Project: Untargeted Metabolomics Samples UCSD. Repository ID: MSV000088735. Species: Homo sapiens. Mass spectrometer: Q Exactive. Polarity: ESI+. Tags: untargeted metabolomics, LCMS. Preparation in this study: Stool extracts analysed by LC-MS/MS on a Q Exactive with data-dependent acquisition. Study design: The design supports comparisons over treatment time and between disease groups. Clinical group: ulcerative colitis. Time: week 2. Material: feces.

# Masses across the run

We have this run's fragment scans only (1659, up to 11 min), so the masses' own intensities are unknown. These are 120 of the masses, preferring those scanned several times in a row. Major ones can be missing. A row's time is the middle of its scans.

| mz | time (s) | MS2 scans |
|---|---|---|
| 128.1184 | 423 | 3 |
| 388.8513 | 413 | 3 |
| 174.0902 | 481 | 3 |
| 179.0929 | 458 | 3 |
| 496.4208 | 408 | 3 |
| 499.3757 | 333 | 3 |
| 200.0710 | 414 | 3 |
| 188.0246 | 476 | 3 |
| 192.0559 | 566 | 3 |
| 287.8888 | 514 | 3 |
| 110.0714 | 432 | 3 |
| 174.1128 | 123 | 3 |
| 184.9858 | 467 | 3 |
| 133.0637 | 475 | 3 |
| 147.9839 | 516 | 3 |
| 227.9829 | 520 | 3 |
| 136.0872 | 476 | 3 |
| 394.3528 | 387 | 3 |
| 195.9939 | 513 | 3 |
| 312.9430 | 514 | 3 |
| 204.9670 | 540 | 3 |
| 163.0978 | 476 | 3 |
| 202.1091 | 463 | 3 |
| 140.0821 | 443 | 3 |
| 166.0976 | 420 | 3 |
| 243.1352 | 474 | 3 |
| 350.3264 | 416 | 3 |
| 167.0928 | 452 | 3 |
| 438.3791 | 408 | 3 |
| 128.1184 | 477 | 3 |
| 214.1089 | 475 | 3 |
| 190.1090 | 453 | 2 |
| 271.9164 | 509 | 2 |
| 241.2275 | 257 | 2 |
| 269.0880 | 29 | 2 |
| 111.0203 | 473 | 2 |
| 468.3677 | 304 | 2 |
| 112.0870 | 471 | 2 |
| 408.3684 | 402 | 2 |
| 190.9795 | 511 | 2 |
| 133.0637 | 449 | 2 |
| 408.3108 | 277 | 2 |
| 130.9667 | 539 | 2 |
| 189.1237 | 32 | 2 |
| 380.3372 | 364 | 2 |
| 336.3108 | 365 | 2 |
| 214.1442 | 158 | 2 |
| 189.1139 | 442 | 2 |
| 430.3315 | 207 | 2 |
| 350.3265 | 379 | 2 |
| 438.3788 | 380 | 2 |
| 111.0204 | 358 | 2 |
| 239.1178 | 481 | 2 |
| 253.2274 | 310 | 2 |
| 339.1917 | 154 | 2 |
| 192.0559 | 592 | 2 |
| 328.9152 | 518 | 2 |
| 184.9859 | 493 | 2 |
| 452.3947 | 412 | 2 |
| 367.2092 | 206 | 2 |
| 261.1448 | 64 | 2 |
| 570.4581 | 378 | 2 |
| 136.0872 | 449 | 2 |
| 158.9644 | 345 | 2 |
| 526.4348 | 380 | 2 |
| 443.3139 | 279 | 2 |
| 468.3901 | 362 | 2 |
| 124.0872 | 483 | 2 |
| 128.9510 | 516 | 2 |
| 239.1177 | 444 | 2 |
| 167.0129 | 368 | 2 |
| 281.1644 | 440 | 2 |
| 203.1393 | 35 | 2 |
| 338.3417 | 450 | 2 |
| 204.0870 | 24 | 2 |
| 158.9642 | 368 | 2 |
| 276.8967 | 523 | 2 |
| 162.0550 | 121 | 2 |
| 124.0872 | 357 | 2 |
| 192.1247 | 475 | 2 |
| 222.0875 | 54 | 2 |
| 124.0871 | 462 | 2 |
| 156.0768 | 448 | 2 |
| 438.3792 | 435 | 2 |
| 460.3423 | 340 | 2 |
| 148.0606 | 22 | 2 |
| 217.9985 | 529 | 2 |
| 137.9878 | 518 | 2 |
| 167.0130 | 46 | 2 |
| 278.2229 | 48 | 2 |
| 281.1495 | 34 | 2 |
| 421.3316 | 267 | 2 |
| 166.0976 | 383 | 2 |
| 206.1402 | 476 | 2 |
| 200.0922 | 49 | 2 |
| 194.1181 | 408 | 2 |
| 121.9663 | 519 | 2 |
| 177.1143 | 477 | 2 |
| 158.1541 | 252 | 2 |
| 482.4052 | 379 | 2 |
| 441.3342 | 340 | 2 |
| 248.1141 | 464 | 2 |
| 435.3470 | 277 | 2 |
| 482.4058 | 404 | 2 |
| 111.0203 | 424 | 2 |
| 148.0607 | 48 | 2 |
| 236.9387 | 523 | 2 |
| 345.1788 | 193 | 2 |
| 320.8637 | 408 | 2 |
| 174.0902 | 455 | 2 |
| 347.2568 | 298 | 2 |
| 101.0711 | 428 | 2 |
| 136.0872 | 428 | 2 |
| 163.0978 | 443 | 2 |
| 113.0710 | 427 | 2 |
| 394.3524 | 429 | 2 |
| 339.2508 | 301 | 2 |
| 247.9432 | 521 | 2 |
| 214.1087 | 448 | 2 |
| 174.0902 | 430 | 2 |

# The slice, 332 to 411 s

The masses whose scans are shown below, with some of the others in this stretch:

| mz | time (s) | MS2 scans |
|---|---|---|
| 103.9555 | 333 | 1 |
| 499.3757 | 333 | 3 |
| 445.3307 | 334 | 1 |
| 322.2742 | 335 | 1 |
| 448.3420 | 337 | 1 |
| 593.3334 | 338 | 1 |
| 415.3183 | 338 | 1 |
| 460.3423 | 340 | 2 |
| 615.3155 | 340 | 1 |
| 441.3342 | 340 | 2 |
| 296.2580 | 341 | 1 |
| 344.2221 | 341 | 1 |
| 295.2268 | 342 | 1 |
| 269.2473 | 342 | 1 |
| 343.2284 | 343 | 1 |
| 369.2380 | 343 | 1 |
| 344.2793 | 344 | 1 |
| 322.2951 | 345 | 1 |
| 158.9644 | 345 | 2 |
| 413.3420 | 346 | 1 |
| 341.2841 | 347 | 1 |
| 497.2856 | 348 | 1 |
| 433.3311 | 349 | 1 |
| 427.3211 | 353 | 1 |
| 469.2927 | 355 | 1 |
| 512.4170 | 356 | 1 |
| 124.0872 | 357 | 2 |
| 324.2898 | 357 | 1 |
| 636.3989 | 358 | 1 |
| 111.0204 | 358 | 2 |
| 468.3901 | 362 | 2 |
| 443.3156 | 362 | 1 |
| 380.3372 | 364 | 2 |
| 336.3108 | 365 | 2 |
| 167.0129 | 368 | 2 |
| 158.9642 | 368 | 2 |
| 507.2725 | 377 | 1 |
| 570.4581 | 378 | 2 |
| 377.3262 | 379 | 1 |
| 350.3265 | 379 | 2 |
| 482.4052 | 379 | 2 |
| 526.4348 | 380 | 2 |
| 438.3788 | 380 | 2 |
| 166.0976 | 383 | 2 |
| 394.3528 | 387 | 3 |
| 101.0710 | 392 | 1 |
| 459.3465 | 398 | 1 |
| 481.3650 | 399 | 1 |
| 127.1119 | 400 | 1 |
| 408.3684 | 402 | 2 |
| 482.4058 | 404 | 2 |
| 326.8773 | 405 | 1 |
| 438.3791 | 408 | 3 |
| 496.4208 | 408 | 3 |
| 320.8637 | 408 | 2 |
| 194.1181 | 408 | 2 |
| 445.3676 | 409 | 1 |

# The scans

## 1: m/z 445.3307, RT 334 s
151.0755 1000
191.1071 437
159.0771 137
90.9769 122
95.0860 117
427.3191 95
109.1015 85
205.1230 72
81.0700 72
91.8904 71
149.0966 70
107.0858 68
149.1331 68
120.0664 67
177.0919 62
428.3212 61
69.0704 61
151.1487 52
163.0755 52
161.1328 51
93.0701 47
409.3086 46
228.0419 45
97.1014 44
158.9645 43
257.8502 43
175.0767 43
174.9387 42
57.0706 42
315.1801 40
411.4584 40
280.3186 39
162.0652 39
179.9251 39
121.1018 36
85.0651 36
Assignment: Composition C28H45O4+; not identified further. Confidence 0.99. Likely class: Prenol lipids.
Peaks: 205.1230 = C13H17O2+ | 191.1071 = C12H15O2+ | 177.0919 = C11H13O2+ | 163.0755 = C10H11O2+ | 161.1328 = C12H17+ | 151.1487 = C11H19+ | 151.0755 = C9H11O2+ | 149.1331 = C11H17+ | 149.0966 = C10H13O+ | 109.1015 = C8H13+ | 107.0858 = C8H11+ | 97.1014 = C7H13+ | 95.0860 = C7H11+ | 93.0701 = C7H9+ | 81.0700 = C6H9+ | 69.0704 = C5H9+ | 57.0706 = C4H9+

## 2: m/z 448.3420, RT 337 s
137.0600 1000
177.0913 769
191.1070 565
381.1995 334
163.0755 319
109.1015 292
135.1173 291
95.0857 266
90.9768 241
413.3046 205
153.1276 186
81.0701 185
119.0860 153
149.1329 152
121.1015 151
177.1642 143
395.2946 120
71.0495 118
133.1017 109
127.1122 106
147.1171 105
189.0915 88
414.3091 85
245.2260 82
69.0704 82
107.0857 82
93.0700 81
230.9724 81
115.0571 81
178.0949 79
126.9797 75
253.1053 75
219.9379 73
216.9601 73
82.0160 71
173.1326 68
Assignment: Ion formula probably C27H46NO4+. Confidence 0.66.
Structure candidates for C27H42O4 [M+NH4]+, most likely first: CC(=CCCC1(C)CCc2cc(O)cc(C)c2O1)CCC=C(C)CCC(O)C(C)(C)O (in silico): 0.09 | CC(C)=CCCC(C)(O)C(O)CCC(C)=CCCC1(C)CCc2cc(O)cc(C)c2O1: 0.04 | Plastoquinone 1, CC(=CCCC(C)=CCc1cc(O)cc(C)c1O)CCC=C(C)CCC(O)C(C)(C)O: 0.03 | other: 0.84
Peaks: 413.3046 = C27H41O3+ (loss of H2O + NH3) | 395.2946 = C27H39O2+ (loss of 2 H2O + NH3) | 245.2260 = C18H29+ | 191.1070 = C12H15O2+ | 189.0915 = C12H13O2+ | 177.1642 = C13H21+ | 177.0913 = C11H13O2+ | 173.1326 = C13H17+ | 163.0755 = C10H11O2+ | 153.1276 = C10H17O+ | 149.1329 = C11H17+ | 147.1171 = C11H15+ | 137.0600 = C8H9O2+ | 135.1173 = C10H15+ | 133.1017 = C10H13+ | 127.1122 = C8H15O+ | 121.1015 = C9H13+ | 119.0860 = C9H11+ | 109.1015 = C8H13+ | 107.0857 = C8H11+ | 95.0857 = C7H11+ | 93.0700 = C7H9+ | 81.0701 = C6H9+ | 71.0495 = C4H7O+ | 69.0704 = C5H9+

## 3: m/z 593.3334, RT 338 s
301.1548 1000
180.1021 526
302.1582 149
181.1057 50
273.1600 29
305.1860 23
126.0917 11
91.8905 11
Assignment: Composition C33H45N4O6+; not identified further. Confidence 1.00. Likely class: Tetrapyrroles and derivatives.
Peaks: 301.1548 = C17H21N2O3+ | 180.1021 = C10H14NO2+

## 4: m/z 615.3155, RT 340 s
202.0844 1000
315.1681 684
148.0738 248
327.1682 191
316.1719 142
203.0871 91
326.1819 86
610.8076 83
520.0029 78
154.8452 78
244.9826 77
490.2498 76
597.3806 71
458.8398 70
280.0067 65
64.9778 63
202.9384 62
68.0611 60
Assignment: Ion C33H44N4NaO6+, likely [M+Na]+ of C33H44N4O6; structure open. Confidence 0.94. Likely class: Tetrapyrroles and derivatives.
Structure candidates for C33H44N4O6 [M+Na]+, most likely first: C=CC1=C(C)C(Cc2[nH]c(CC3=C(CCC(=O)O)C(C)C(=CC4NC(=O)C(C)C4CC)N3)c(CCC(=O)O)c2C)NC1=O: 0.14 | other: 0.86
Peaks: 490.2498 = C32H32N3O2+ | 327.1682 = C17H24N2NaO3+ | 315.1681 = C16H24N2NaO3+ | 202.0844 = C10H13NNaO2+ | 148.0738 = C7H11NNaO+

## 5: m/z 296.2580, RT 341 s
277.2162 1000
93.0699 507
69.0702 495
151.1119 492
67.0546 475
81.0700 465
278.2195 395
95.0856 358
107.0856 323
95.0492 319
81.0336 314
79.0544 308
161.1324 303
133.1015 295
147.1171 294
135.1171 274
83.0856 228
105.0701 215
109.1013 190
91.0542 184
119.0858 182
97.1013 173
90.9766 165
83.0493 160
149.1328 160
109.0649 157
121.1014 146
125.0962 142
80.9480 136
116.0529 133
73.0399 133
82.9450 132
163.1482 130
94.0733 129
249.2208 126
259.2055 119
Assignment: Composition C18H34NO2+; not identified further. Confidence 1.00.
Peaks: 249.2208 = C17H29O+ (loss of CH5NO) | 163.1482 = C12H19+ | 161.1324 = C12H17+ | 151.1119 = C10H15O+ | 149.1328 = C11H17+ | 147.1171 = C11H15+ | 135.1171 = C10H15+ | 133.1015 = C10H13+ | 125.0962 = C8H13O+ | 121.1014 = C9H13+ | 119.0858 = C9H11+ | 109.1013 = C8H13+ | 109.0649 = C7H9O+ | 107.0856 = C8H11+ | 105.0701 = C8H9+ | 97.1013 = C7H13+ | 95.0856 = C7H11+ | 95.0492 = C6H7O+ | 93.0699 = C7H9+ | 91.0542 = C7H7+ | 83.0856 = C6H11+ | 83.0493 = C5H7O+ | 81.0700 = C6H9+ | 81.0336 = C5H5O+ | 79.0544 = C6H7+ | 69.0702 = C5H9+ | 67.0546 = C5H7+

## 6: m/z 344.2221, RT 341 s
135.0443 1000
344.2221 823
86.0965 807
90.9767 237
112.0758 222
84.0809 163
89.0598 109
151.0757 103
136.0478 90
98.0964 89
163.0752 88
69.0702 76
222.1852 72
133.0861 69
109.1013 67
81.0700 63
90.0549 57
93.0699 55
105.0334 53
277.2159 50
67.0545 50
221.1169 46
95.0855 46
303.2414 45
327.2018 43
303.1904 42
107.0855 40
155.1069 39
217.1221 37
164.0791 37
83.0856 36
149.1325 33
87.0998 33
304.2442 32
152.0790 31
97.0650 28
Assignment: Ion C21H30NO3+, likely [M+H]+ of C21H29NO3; structure open. Confidence 0.95. Likely class: Benzodioxoles.
Peaks: 344.2221 = C21H30NO3+ (precursor) | 277.2159 = C18H29O2+ (loss of C3HNO) | 222.1852 = C14H24NO+ | 221.1169 = C13H17O3+ | 163.0752 = C10H11O2+ | 151.0757 = C9H11O2+ | 135.0443 = C8H7O2+ | 112.0758 = C6H10NO+ | 109.1013 = C8H13+ | 105.0334 = C7H5O+ | 98.0964 = C6H12N+ | 95.0855 = C7H11+ | 93.0699 = C7H9+ | 90.0549 = C3H8NO2+ | 86.0965 = C5H12N+ | 84.0809 = C5H10N+ | 81.0700 = C6H9+ | 69.0702 = C5H9+ | 67.0545 = C5H7+

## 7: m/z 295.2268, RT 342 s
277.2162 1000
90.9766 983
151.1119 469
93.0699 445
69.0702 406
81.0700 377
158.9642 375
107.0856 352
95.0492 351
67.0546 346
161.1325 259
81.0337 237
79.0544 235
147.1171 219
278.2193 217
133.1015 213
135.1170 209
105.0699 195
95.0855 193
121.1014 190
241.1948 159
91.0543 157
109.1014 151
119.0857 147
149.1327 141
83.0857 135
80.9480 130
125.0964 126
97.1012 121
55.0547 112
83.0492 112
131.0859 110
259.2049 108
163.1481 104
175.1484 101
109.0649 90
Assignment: Composition C18H31O3+; not identified further. Confidence 1.00.
Peaks: 277.2162 = C18H29O2+ (loss of H2O) | 241.1948 = C18H25+ (loss of 3 H2O) | 175.1484 = C13H19+ | 163.1481 = C12H19+ | 161.1325 = C12H17+ | 151.1119 = C10H15O+ | 149.1327 = C11H17+ | 147.1171 = C11H15+ | 135.1170 = C10H15+ | 133.1015 = C10H13+ | 131.0859 = C10H11+ | 125.0964 = C8H13O+ | 121.1014 = C9H13+ | 119.0857 = C9H11+ | 109.1014 = C8H13+ | 109.0649 = C7H9O+ | 107.0856 = C8H11+ | 105.0699 = C8H9+ | 97.1012 = C7H13+ | 95.0855 = C7H11+ | 95.0492 = C6H7O+ | 93.0699 = C7H9+ | 91.0543 = C7H7+ | 83.0857 = C6H11+ | 83.0492 = C5H7O+ | 81.0700 = C6H9+ | 81.0337 = C5H5O+ | 79.0544 = C6H7+ | 69.0702 = C5H9+ | 67.0546 = C5H7+ | 55.0547 = C4H7+

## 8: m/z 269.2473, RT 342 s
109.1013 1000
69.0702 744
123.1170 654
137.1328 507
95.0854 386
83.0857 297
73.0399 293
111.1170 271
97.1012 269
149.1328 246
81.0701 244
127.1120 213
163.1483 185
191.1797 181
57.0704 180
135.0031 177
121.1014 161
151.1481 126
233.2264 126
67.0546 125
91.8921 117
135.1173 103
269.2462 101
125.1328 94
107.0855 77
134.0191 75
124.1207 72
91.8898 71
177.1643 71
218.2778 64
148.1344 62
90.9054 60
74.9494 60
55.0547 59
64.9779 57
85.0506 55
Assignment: Ion C17H33O2+, likely [M+H]+ of C17H32O2; structure open. Confidence 0.85.
Structure candidates for C17H32O2 [M+H]+, most likely first: CC(O)CC1C(C)(O)CCC2C(C)(C)CCCC21C: 0.16 | other: 0.84
Peaks: 269.2462 = C17H33O2+ (precursor) | 233.2264 = C17H29+ (loss of 2 H2O) | 191.1797 = C14H23+ | 151.1481 = C11H19+ | 137.1328 = C10H17+ | 135.1173 = C10H15+ | 127.1120 = C8H15O+ | 125.1328 = C9H17+ | 123.1170 = C9H15+ | 121.1014 = C9H13+ | 111.1170 = C8H15+ | 109.1013 = C8H13+ | 107.0855 = C8H11+ | 97.1012 = C7H13+ | 95.0854 = C7H11+ | 83.0857 = C6H11+ | 81.0701 = C6H9+ | 69.0702 = C5H9+ | 67.0546 = C5H7+ | 57.0704 = C4H9+ | 55.0547 = C4H7+

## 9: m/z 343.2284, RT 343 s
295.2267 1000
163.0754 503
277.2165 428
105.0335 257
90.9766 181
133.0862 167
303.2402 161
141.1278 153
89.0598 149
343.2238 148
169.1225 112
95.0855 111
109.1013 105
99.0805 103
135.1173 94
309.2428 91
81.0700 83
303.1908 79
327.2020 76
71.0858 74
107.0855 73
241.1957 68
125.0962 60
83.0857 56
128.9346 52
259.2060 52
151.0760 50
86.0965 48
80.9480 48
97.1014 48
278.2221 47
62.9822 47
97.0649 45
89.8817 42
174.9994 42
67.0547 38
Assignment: Low-mass fragments fit 169.1225 C10H17O2+, 151.0760 C9H11O2+, 141.1278 C9H17O+, 135.1173 C10H15+, 133.0862 C6H13O3+, 125.0962 C8H13O+, 109.1013 C8H13+, 107.0855 C8H11+, 99.0805 C6H11O+, 95.0855 C7H11+, 89.0598 C4H9O2+, 83.0857 C6H11+, 81.0700 C6H9+, 71.0858 C5H11+. Possible markers: 133.0862 (polyethylene glycol unit).

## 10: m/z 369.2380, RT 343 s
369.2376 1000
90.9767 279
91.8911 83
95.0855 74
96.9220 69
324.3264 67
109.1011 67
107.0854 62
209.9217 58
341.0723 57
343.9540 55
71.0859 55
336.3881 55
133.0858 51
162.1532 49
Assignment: Low-mass fragments fit 133.0858 C6H13O3+, 109.1011 C8H13+, 107.0854 C8H11+, 95.0855 C7H11+, 71.0859 C5H11+. Possible markers: 133.0858 (polyethylene glycol unit).

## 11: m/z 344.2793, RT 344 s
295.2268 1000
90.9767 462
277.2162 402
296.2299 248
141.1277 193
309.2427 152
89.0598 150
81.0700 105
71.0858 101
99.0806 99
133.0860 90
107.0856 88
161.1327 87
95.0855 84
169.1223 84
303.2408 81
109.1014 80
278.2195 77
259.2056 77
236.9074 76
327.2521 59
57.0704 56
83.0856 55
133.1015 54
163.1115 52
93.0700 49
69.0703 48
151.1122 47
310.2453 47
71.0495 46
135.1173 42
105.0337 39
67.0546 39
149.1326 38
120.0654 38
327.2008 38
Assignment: Ion C19H38NO4+, likely [M+NH4]+ of C19H34O4; structure open. Confidence 0.97. Likely class: Fatty Acyls.
Structure candidates for C19H34O4 [M+NH4]+, most likely first: CCCCCC(=O)CCCC(=O)CCCCCCCC(=O)OC (in silico): 0.09 | methyl 9,12-dioxooctadecanoate, CCCCCCC(=O)CCC(=O)CCCCCCCC(=O)OC: 0.06 | other: 0.85
Peaks: 309.2427 = C19H33O3+ (loss of H2O + NH3) | 295.2268 = C18H31O3+ | 277.2162 = C18H29O2+ | 259.2056 = C18H27O+ | 169.1223 = C10H17O2+ | 163.1115 = C11H15O+ | 161.1327 = C12H17+ | 151.1122 = C10H15O+ | 141.1277 = C9H17O+ | 135.1173 = C10H15+ | 133.1015 = C10H13+ | 109.1014 = C8H13+ | 107.0856 = C8H11+ | 99.0806 = C6H11O+ | 95.0855 = C7H11+ | 93.0700 = C7H9+ | 83.0856 = C6H11+ | 81.0700 = C6H9+ | 71.0858 = C5H11+ | 71.0495 = C4H7O+ | 69.0703 = C5H9+ | 57.0704 = C4H9+

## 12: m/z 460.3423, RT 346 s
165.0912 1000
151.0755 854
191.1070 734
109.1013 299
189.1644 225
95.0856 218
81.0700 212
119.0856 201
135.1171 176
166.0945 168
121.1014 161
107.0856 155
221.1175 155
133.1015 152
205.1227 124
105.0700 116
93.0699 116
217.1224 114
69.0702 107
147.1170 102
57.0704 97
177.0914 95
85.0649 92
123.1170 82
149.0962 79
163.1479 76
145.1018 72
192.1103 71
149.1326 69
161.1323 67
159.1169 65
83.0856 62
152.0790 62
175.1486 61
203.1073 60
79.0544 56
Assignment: Composition C28H46NO4+; not identified further. Confidence 1.00. Likely class: Prenol lipids.
Peaks: 221.1175 = C13H17O3+ | 217.1224 = C14H17O2+ | 205.1227 = C13H17O2+ | 203.1073 = C13H15O2+ | 191.1070 = C12H15O2+ | 189.1644 = C14H21+ | 177.0914 = C11H13O2+ | 175.1486 = C13H19+ | 165.0912 = C10H13O2+ | 163.1479 = C12H19+ | 161.1323 = C12H17+ | 159.1169 = C12H15+ | 151.0755 = C9H11O2+ | 149.1326 = C11H17+ | 149.0962 = C10H13O+ | 147.1170 = C11H15+ | 145.1018 = C11H13+ | 135.1171 = C10H15+ | 133.1015 = C10H13+ | 123.1170 = C9H15+ | 121.1014 = C9H13+ | 119.0856 = C9H11+ | 109.1013 = C8H13+ | 107.0856 = C8H11+ | 105.0700 = C8H9+ | 95.0856 = C7H11+ | 93.0699 = C7H9+ | 85.0649 = C5H9O+ | 83.0856 = C6H11+ | 81.0700 = C6H9+ | 79.0544 = C6H7+ | 69.0702 = C5H9+ | 57.0704 = C4H9+

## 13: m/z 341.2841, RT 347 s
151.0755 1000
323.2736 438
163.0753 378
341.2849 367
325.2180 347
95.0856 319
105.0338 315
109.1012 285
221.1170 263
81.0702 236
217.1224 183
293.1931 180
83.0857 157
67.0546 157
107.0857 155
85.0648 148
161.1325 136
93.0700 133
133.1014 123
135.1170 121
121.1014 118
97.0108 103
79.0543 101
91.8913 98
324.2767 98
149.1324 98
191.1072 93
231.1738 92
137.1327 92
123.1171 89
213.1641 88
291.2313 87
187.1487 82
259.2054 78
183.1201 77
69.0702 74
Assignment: Ion formula probably C24H37O+. Possibly formed in the source. Confidence 0.53.
Peaks: 341.2849 = C24H37O+ (precursor) | 323.2736 = C24H35+ (loss of H2O) | 259.2054 = C18H27O+ (loss of C6H10) | 231.1738 = C16H23O+ | 213.1641 = C16H21+ | 187.1487 = C14H19+ | 161.1325 = C12H17+ | 149.1324 = C11H17+ | 137.1327 = C10H17+ | 135.1170 = C10H15+ | 133.1014 = C10H13+ | 123.1171 = C9H15+ | 121.1014 = C9H13+ | 109.1012 = C8H13+ | 107.0857 = C8H11+ | 105.0338 = C7H5O+ | 95.0856 = C7H11+ | 93.0700 = C7H9+ | 85.0648 = C5H9O+ | 83.0857 = C6H11+ | 81.0702 = C6H9+ | 79.0543 = C6H7+ | 69.0702 = C5H9+ | 67.0546 = C5H7+

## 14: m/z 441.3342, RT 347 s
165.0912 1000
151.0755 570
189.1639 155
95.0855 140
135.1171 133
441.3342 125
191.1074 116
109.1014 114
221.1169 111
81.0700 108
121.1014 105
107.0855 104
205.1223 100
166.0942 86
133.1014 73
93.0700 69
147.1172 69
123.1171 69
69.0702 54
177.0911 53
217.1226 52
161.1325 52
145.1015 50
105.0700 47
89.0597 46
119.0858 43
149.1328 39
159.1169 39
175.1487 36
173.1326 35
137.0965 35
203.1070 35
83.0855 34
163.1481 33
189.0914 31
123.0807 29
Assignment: Low-mass fragments fit 165.0912 C10H13O2+, 161.1325 C12H17+, 151.0755 C9H11O2+, 147.1172 C11H15+, 135.1171 C10H15+, 133.1014 C10H13+, 123.1171 C9H15+, 121.1014 C9H13+, 109.1014 C8H13+, 107.0855 C8H11+, 95.0855 C7H11+, 93.0700 C7H9+, 81.0700 C6H9+, 69.0702 C5H9+. Formula candidates: C27H46NaO3+ 0.11.

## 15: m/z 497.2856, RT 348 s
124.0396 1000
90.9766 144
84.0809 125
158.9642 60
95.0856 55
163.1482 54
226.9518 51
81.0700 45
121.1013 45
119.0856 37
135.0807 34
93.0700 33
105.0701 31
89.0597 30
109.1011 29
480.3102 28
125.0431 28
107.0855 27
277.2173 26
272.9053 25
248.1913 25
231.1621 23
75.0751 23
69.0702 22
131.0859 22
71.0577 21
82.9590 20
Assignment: Low-mass fragments fit 163.1482 C12H19+, 124.0396 C6H6NO2+, 95.0856 C7H11+, 84.0809 C5H10N+. Formula candidates: C25H41N2O8+ 0.25.

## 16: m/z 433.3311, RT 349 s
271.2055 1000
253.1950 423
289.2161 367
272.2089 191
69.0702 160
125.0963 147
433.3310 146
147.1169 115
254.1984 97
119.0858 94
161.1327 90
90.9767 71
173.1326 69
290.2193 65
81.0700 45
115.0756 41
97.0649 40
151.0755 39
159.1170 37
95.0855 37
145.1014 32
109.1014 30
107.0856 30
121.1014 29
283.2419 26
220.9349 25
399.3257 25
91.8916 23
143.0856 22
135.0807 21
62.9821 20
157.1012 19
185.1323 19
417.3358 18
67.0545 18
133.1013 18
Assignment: Tentatively Gitogenin, CC1CCC2(OC1)OC1CC3C4CCC5CC(O)C(O)CC5(C)C4CCC3(C)C1C2C or a related isomer (C27H44O4, [M+H]+). Confidence 0.51.
Structure candidates for C27H44O4 [M+H]+, most likely first: Gitogenin, CC1CCC2(OC1)OC1CC3C4CCC5CC(O)C(O)CC5(C)C4CCC3(C)C1C2C: 0.39 | Rockogenin, CC1CCC2(OC1)OC1CC3C4CCC5CC(O)CCC5(C)C4CC(O)C3(C)C1C2C: 0.07 | Chlorogenin, CC1CCC2(OC1)OC1CC3C4CC(O)C5CC(O)CCC5(C)C4CCC3(C)C1C2C: 0.05 | 5beta-spirostan-1beta,3alpha-diol, CC1CCC2(OC1)OC1CC3C4CCC5CC(O)CC(O)C5(C)C4CCC3(C)C1C2C: 0.04 | other: 0.45
Peaks: 433.3310 = C27H45O4+ (precursor) | 289.2161 = C19H29O2+ | 271.2055 = C19H27O+ | 173.1326 = C13H17+ | 161.1327 = C12H17+ | 147.1169 = C11H15+ | 125.0963 = C8H13O+ | 119.0858 = C9H11+ | 115.0756 = C6H11O2+ | 97.0649 = C6H9O+ | 81.0700 = C6H9+ | 69.0702 = C5H9+

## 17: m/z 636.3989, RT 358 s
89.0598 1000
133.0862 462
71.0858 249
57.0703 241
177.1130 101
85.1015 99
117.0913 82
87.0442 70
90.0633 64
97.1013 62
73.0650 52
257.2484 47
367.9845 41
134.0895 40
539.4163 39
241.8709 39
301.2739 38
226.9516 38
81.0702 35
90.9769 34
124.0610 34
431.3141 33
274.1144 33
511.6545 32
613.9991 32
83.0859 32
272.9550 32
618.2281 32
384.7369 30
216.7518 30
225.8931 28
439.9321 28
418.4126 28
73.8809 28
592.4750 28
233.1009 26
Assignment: Ion C28H62NO12S+, likely [M+NH4]+ of C28H58O12S; structure open. Confidence 0.80. Likely class: Organic sulfuric acids and derivatives.
Structure candidates for C28H58O12S [M+NH4]+, most likely first: CCCCCCCCCCCCOCCOCCOCCOCCOCCOCCOCCOCCOS(=O)(=O)O: 0.50 | other: 0.50
Peaks: 257.2484 = C16H33O2+ | 177.1130 = C8H17O4+ | 133.0862 = C6H13O3+ | 117.0913 = C6H13O2+ | 97.1013 = C7H13+ | 89.0598 = C4H9O2+ | 87.0442 = C4H7O2+ | 85.1015 = C6H13+ | 73.0650 = C4H9O+ | 71.0858 = C5H11+ | 57.0703 = C4H9+

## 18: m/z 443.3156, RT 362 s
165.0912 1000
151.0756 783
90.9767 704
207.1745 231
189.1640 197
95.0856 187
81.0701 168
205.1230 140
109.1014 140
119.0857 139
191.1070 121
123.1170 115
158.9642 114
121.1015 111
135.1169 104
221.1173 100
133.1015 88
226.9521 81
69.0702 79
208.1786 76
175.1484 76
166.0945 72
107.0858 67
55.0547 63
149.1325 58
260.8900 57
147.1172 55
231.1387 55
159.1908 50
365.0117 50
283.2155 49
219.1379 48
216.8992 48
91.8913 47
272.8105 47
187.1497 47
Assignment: Ion C28H43O4+, likely [M+H]+ of C28H42O4; structure open. Confidence 0.73.
Structure candidates for C28H42O4 [M+H]+, most likely first: CC(=CCCC1(C)CCc2c(C)c(O)cc(C)c2O1)CCC=C(C)CCCC(C)C(=O)O: 0.14 | COc1cc(C)c2c(c1)CCC(C)(CCC=C(C)CCC=C(C)CCCC(C)C(=O)O)O2: 0.11 | CC(=CCCC(C)=CCCC1(C)CCc2cc(O)c(C)c(C)c2O1)CCC=C(CO)CO: 0.09 | other: 0.66
Peaks: 231.1387 = C15H19O2+ | 221.1173 = C13H17O3+ | 219.1379 = C14H19O2+ | 207.1745 = C14H23O+ | 205.1230 = C13H17O2+ | 191.1070 = C12H15O2+ | 189.1640 = C14H21+ | 175.1484 = C13H19+ | 165.0912 = C10H13O2+ | 151.0756 = C9H11O2+ | 149.1325 = C11H17+ | 147.1172 = C11H15+ | 135.1169 = C10H15+ | 133.1015 = C10H13+ | 123.1170 = C9H15+ | 121.1015 = C9H13+ | 119.0857 = C9H11+ | 109.1014 = C8H13+ | 107.0858 = C8H11+ | 95.0856 = C7H11+ | 81.0701 = C6H9+ | 69.0702 = C5H9+ | 55.0547 = C4H7+

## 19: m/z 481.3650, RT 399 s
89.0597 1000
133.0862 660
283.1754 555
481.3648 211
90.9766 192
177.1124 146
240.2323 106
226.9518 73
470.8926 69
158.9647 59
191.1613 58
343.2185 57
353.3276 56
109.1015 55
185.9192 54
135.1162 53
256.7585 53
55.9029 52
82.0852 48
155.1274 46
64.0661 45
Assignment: Low-mass fragments fit 133.0862 C6H13O3+, 109.1015 C8H13+, 89.0597 C4H9O2+. Possible markers: 133.0862 (polyethylene glycol unit), 89.0597 (polyethylene glycol unit).

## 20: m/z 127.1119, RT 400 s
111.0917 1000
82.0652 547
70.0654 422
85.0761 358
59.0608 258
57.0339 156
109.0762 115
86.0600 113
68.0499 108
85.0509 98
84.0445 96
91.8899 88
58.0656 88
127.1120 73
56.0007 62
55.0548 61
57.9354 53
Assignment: Low-mass fragments fit 111.0917 C6H11N2+, 85.0761 C4H9N2+, 82.0652 C5H8N+, 70.0654 C4H8N+, 68.0499 C4H6N+, 59.0608 C2H7N2+, 58.0656 C3H8N+, 57.0339 C3H5O+, 55.0548 C4H7+. Possible markers: 70.0654 (proline immonium).

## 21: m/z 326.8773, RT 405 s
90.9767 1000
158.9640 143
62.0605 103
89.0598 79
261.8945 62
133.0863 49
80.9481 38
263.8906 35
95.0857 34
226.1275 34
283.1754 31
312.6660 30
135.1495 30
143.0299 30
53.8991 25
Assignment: Likely inorganic or metal-containing ion. Confidence 0.80.

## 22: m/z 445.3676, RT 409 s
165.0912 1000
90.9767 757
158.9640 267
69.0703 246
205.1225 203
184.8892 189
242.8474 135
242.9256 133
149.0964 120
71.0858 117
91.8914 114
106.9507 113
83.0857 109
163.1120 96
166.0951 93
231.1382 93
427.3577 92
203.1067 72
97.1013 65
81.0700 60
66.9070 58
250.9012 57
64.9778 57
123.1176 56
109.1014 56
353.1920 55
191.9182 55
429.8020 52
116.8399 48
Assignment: Ion C29H49O3+, likely [M+H]+ of C29H48O3; structure open. Confidence 0.81. Likely class: Prenol lipids.
Peaks: 427.3577 = C29H47O2+ (loss of H2O) | 231.1382 = C15H19O2+ | 205.1225 = C13H17O2+ | 203.1067 = C13H15O2+ | 165.0912 = C10H13O2+ | 163.1120 = C11H15O+ | 149.0964 = C10H13O+ | 123.1176 = C9H15+ | 109.1014 = C8H13+ | 97.1013 = C7H13+ | 83.0857 = C6H11+ | 81.0700 = C6H9+ | 71.0858 = C5H11+ | 69.0703 = C5H9+

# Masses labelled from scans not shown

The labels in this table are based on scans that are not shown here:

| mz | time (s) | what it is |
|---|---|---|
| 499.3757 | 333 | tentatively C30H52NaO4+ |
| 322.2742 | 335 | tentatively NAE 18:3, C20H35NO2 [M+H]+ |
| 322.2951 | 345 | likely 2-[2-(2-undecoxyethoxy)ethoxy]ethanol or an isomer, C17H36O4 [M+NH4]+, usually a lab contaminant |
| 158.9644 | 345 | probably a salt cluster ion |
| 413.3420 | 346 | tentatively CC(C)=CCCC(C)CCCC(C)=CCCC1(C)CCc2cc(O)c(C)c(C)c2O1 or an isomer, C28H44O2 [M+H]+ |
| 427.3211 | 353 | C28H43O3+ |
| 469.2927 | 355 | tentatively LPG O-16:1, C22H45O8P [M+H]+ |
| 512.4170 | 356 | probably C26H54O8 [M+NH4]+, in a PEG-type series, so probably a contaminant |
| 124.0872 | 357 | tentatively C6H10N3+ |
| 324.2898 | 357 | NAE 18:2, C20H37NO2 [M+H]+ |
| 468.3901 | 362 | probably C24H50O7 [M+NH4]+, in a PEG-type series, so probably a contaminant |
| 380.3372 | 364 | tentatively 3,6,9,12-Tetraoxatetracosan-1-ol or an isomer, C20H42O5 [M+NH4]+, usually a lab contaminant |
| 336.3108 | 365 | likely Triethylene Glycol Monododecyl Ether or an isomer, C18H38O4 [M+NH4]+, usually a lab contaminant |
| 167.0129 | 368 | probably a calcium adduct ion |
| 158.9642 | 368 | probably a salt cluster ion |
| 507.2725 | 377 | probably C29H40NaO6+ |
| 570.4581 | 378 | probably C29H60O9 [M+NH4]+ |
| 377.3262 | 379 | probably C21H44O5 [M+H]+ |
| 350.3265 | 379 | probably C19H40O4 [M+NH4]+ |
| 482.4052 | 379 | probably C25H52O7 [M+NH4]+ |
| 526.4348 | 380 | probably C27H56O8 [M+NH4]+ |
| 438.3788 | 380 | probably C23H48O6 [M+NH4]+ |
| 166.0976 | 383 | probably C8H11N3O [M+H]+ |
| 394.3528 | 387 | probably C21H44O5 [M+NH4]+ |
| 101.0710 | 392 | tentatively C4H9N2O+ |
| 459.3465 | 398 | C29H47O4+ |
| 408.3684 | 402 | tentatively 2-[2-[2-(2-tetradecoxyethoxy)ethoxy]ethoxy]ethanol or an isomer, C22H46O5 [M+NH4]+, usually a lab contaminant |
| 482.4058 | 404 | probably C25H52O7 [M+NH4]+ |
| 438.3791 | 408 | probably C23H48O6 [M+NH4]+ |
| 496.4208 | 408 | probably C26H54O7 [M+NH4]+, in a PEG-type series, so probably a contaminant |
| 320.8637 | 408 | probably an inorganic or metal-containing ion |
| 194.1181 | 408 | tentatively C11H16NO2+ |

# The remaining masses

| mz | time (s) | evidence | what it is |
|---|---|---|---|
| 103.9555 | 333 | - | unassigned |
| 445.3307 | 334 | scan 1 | C28H45O4+ |
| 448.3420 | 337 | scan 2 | tentatively C27H46NO4+ |
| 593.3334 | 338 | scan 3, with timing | probably [M+H]+ of the molecule that gives 615.3155 (C33H44N4O6) |
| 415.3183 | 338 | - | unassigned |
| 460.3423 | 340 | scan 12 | C28H46NO4+ |
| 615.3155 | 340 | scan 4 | probably C33H44N4O6 [M+Na]+ |
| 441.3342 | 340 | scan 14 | unassigned |
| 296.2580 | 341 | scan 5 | C18H34NO2+ |
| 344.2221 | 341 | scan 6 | probably C21H29NO3 [M+H]+ |
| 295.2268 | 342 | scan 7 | C18H31O3+ |
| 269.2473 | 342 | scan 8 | probably C17H32O2 [M+H]+ |
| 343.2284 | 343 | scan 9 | unassigned |
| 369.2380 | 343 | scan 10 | unassigned |
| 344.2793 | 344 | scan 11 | probably C19H34O4 [M+NH4]+ |
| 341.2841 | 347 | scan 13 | tentatively C24H37O+ |
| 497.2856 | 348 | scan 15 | unassigned |
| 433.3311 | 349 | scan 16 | tentatively Gitogenin or an isomer, C27H44O4 [M+H]+ |
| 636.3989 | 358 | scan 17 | probably C28H58O12S [M+NH4]+ |
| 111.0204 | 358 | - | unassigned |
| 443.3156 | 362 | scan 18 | probably C28H42O4 [M+H]+ |
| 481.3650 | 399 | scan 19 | unassigned |
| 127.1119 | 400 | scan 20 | unassigned |
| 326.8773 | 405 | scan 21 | probably an inorganic or metal-containing ion |
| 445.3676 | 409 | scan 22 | probably C29H48O3 [M+H]+ |

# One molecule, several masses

- At 340 s, 2 masses probably come from one molecule, C33H44N4O6: 615.3155 [M+Na]+ and 593.3334 [M+H]+.